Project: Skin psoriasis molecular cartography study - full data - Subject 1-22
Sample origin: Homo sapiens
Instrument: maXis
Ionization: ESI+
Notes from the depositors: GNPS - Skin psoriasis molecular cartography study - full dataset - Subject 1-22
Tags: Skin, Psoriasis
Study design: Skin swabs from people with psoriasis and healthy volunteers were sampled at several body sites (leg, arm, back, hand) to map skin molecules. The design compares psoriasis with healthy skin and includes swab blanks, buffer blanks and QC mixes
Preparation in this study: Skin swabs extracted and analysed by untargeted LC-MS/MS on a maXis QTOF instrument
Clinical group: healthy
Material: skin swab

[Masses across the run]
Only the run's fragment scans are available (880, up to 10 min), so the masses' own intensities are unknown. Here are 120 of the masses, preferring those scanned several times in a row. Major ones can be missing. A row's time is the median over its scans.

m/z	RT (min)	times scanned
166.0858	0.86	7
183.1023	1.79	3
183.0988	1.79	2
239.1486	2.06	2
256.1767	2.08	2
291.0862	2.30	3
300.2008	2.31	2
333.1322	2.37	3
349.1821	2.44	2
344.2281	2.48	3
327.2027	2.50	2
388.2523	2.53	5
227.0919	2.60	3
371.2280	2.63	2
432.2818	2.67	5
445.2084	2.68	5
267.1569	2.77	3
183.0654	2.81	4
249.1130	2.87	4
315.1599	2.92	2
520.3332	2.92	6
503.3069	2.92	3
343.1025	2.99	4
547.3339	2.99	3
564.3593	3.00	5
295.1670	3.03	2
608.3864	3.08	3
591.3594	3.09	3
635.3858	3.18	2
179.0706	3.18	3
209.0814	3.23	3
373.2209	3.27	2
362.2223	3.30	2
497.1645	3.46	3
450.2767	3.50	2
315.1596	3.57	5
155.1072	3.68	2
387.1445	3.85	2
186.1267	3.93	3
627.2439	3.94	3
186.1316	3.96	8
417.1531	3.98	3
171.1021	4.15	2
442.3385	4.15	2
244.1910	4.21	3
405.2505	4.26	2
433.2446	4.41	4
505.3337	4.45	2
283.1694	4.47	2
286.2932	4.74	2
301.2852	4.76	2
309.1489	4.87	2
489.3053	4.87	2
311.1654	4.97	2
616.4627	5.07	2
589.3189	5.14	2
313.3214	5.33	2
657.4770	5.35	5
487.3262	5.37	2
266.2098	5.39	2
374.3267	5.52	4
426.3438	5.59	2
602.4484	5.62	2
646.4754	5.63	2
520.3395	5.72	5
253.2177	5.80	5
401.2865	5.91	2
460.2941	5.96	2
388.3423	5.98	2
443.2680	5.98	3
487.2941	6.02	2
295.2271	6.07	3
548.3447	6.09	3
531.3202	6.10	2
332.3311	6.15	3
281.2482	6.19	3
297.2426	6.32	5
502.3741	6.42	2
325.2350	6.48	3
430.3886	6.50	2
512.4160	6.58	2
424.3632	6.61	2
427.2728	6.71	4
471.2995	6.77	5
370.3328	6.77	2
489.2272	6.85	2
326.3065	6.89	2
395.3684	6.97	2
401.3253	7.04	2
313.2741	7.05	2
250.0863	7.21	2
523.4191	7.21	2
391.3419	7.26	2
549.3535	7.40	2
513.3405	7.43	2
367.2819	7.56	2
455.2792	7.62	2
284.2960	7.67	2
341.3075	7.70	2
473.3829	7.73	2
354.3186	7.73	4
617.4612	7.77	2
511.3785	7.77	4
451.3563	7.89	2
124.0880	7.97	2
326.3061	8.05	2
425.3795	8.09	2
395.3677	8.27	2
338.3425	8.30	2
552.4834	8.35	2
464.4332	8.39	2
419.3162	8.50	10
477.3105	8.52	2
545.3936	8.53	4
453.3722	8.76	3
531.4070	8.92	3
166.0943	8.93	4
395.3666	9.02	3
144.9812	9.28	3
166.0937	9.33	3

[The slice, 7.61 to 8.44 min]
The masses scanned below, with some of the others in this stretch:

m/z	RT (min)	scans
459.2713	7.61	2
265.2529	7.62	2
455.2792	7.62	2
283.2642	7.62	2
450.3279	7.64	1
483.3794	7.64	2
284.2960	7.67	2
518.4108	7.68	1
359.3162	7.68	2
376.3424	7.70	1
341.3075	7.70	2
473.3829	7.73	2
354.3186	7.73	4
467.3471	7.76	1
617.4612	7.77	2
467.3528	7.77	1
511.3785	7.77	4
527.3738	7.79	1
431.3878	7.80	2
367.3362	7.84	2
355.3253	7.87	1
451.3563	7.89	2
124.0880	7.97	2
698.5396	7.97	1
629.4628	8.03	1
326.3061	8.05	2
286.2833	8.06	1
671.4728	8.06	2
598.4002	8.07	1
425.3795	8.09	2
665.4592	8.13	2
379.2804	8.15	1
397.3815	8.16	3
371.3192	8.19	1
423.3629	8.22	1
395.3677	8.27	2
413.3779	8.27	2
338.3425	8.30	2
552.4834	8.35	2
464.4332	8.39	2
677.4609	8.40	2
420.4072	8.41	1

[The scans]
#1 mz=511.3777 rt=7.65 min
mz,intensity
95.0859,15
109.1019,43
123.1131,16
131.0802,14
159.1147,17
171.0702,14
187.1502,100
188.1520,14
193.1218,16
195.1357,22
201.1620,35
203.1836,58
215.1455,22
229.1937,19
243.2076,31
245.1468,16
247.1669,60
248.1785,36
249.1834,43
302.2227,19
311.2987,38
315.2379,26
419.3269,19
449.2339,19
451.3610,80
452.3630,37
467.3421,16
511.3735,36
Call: Ion formula probably C33H51O4+. Some main peaks are unassigned, so the spectrum may be mixed.

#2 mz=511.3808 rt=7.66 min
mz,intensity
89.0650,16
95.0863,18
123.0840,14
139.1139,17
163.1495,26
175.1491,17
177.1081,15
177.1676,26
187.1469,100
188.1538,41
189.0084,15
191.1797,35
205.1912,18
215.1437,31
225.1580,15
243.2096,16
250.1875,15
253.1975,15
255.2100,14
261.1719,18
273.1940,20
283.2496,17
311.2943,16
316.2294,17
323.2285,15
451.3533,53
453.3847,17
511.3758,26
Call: Ion formula probably C33H51O4+. This scan alone may not settle the call. Some main peaks are unassigned, so the spectrum may be mixed.

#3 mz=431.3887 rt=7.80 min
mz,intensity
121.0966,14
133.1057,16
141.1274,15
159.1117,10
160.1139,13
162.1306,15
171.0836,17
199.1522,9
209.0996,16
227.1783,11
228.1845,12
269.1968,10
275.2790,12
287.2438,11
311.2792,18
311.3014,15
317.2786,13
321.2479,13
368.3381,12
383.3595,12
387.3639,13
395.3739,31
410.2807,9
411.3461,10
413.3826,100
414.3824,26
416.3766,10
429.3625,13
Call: Ion formula probably C29H51O2+.

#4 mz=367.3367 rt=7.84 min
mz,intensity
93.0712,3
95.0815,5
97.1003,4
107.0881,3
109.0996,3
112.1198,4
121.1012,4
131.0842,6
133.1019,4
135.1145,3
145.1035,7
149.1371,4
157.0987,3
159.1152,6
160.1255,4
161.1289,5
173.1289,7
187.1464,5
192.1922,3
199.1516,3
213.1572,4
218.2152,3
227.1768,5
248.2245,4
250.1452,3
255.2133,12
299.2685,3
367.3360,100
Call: The ion is C27H43+. This scan alone may not settle the call.

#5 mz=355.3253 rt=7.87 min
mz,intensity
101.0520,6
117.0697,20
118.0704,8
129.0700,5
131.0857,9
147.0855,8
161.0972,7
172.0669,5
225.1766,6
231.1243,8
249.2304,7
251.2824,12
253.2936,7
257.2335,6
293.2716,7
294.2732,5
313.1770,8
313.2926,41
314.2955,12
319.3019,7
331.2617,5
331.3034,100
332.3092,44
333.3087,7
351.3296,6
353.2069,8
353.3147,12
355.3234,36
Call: Small ions: 131.0857 C10H11+, 129.0700 C10H9+, 117.0697 C9H9+.

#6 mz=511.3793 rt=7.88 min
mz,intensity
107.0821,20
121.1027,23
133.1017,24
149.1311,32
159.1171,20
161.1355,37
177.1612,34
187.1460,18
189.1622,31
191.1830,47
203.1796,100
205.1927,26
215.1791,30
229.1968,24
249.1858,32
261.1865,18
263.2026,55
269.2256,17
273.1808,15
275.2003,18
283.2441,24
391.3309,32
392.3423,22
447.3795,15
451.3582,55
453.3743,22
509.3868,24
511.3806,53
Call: Ion formula probably C33H51O4+. This scan alone may not settle the call.

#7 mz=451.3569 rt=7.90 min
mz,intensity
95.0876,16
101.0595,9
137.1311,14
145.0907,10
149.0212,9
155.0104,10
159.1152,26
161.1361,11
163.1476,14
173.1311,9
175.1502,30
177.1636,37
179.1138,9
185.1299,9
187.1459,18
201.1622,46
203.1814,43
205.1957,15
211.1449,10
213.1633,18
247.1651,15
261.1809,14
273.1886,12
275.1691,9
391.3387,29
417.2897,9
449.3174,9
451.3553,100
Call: The ion is C31H47O2+.

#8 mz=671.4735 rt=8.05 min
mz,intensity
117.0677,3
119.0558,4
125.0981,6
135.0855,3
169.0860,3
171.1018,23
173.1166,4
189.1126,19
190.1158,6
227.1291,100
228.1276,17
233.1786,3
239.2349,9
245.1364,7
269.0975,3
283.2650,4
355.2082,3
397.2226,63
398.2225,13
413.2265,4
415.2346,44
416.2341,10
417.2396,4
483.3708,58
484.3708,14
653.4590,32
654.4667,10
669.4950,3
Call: Ion formula probably C37H67O10+.
Peak formulas, by exact mass: 653.4590 = C37H65O9+; 483.3708 = C28H51O6+; 415.2346 = C21H35O8+; 397.2226 = C21H33O7+; 245.1364 = C12H21O5+; 239.2349 = C16H31O+; 227.1291 = C12H19O4+; 189.1126 = C9H17O4+; 171.1018 = C9H15O3+

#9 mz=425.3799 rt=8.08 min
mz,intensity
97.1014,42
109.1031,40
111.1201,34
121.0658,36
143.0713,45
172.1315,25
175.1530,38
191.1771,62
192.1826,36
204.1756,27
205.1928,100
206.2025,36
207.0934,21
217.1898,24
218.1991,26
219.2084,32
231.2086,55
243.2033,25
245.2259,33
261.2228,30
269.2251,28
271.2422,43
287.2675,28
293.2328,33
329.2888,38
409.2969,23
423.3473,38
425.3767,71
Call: The ion is C30H49O+. This scan alone may not settle the call. Some main peaks are unassigned, so the spectrum may be mixed.

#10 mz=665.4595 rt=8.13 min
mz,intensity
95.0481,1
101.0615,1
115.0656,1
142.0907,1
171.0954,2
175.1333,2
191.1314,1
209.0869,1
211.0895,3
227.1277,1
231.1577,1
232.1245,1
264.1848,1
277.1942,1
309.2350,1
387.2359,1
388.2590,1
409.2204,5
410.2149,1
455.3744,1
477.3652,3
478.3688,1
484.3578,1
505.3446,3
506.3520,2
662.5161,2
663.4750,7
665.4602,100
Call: The ion is C36H66NaO9+. This ion alone may not settle the call.

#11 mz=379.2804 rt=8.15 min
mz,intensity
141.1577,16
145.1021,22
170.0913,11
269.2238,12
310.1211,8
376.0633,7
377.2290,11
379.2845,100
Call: The ion is C21H40NaO4+. This ion alone may not settle the call. Estimated probability 0.96.
Peak formulas, by exact mass: 379.2845 = C21H40NaO4+ (precursor); 145.1021 = C11H13+

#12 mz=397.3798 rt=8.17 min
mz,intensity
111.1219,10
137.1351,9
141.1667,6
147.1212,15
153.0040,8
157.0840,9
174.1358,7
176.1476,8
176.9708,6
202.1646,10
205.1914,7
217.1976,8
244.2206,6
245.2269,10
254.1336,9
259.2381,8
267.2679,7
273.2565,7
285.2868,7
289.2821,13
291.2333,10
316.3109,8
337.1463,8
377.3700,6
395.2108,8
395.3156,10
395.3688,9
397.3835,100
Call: Ion formula probably C29H49+. This scan alone may not settle the call.

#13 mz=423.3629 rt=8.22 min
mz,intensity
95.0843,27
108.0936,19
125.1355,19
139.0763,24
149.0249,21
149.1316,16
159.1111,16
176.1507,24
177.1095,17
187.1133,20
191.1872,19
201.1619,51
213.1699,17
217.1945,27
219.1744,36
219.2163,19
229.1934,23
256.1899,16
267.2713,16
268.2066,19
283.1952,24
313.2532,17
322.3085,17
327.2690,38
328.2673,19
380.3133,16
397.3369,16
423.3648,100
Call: Ion formula probably C30H47O+. This scan alone may not settle the call.

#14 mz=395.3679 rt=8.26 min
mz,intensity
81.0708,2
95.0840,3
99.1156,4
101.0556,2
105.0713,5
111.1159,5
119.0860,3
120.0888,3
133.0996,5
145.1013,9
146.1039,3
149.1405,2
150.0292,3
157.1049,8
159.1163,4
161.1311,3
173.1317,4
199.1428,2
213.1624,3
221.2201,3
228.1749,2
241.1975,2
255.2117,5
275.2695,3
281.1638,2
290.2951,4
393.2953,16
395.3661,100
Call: Ion formula probably C29H47+.

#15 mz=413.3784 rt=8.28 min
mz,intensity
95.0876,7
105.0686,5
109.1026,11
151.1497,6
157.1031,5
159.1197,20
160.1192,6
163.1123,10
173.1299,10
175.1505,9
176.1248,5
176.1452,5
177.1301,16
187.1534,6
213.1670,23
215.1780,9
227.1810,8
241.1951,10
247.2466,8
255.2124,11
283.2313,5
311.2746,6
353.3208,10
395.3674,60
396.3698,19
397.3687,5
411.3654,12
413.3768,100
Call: The ion is C29H49O+.

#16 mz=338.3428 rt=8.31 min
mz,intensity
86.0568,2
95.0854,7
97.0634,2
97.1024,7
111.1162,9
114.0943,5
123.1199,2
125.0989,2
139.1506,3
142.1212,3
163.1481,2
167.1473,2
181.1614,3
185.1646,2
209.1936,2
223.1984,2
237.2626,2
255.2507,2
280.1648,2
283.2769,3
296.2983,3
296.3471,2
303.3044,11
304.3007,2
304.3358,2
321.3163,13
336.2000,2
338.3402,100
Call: Probably FA 22:1 amide, C22H43NO, as [M+H]+.

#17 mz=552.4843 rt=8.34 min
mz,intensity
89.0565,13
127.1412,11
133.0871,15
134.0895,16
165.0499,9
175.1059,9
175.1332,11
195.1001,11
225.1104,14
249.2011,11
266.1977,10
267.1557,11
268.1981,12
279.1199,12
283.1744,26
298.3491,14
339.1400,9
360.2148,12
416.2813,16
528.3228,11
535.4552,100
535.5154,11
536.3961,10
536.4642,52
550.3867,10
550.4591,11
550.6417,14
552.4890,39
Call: Ion formula probably C30H66NO7+. This scan alone may not settle the call.

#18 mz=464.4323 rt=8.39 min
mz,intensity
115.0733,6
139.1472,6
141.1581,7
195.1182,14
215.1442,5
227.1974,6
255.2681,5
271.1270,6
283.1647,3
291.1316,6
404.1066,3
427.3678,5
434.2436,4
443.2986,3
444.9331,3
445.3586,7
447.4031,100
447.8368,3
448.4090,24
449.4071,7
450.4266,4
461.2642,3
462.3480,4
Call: Likely formula C26H54O5 ([M+NH4]+, ion C26H58NO5+). This scan alone may not settle the call. Estimated probability 0.71.
Chance of each structure for C26H54O5 [M+NH4]+: 31% 2-[2-[2-(2-octadecoxyethoxy)ethoxy]ethoxy]ethanol, CCCCCCCCCCCCCCCCCCOCCOCCOCCOCCO; 69% something else
Peak formulas, by exact mass: 447.4031 = C26H55O5+; 255.2681 = C17H35O+; 139.1472 = C10H19+

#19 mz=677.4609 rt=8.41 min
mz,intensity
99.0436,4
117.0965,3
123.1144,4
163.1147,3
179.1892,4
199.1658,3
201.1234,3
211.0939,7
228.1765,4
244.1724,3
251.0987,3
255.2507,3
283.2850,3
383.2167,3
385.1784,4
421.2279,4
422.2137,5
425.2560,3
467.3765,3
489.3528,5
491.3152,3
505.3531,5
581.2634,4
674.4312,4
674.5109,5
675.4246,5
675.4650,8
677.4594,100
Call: Ion formula probably C37H66NaO9+. This ion alone may not settle the call.

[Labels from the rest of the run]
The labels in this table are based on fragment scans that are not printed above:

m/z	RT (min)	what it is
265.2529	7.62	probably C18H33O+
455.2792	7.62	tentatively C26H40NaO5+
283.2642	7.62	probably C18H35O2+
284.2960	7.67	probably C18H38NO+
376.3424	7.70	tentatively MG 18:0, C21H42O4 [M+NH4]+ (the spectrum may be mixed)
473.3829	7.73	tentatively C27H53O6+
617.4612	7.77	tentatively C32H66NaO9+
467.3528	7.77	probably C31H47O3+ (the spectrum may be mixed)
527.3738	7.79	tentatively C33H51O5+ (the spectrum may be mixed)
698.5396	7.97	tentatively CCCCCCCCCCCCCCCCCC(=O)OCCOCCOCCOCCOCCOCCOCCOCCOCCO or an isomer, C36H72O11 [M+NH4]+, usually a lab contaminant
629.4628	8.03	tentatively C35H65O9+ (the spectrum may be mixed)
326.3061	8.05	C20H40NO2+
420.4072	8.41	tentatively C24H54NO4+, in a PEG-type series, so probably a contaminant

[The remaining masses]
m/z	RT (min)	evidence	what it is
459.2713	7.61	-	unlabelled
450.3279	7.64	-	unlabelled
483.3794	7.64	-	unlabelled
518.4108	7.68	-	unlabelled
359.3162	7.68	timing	probably [M+H]+ of the molecule that gives 376.3424 (tentatively MG 18:0)
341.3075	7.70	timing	probably [M+H-H2O]+ of the molecule that gives 376.3424 (tentatively MG 18:0)
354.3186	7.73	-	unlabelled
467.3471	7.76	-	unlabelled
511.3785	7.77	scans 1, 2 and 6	tentatively C33H51O4+ (the spectrum may be mixed)
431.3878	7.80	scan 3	tentatively C29H51O2+
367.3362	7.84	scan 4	probably C27H43+
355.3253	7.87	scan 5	unlabelled
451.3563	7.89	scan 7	probably C31H47O2+
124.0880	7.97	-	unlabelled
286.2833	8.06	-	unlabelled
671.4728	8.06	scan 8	tentatively C37H67O10+
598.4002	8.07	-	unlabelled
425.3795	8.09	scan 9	probably C30H49O+ (the spectrum may be mixed)
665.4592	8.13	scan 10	probably C36H66NaO9+
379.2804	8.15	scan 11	probably C21H40NaO4+
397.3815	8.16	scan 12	tentatively C29H49+
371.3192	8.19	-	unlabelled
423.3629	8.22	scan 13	tentatively C30H47O+
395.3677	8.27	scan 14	tentatively C29H47+
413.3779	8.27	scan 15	probably C29H49O+
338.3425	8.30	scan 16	likely FA 22:1 amide, C22H43NO [M+H]+, usually a lab contaminant
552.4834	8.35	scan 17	tentatively C30H66NO7+, in a PEG-type series, so probably a contaminant
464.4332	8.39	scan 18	probably C26H54O5 [M+NH4]+, in a PEG-type series, so probably a contaminant
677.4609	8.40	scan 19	tentatively C37H66NaO9+

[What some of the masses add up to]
- At 7.70 min, 3 masses probably come from one molecule, tentatively MG 18:0 (C21H42O4): 376.3424 [M+NH4]+, 359.3162 [M+H]+ and 341.3075 [M+H-H2O]+.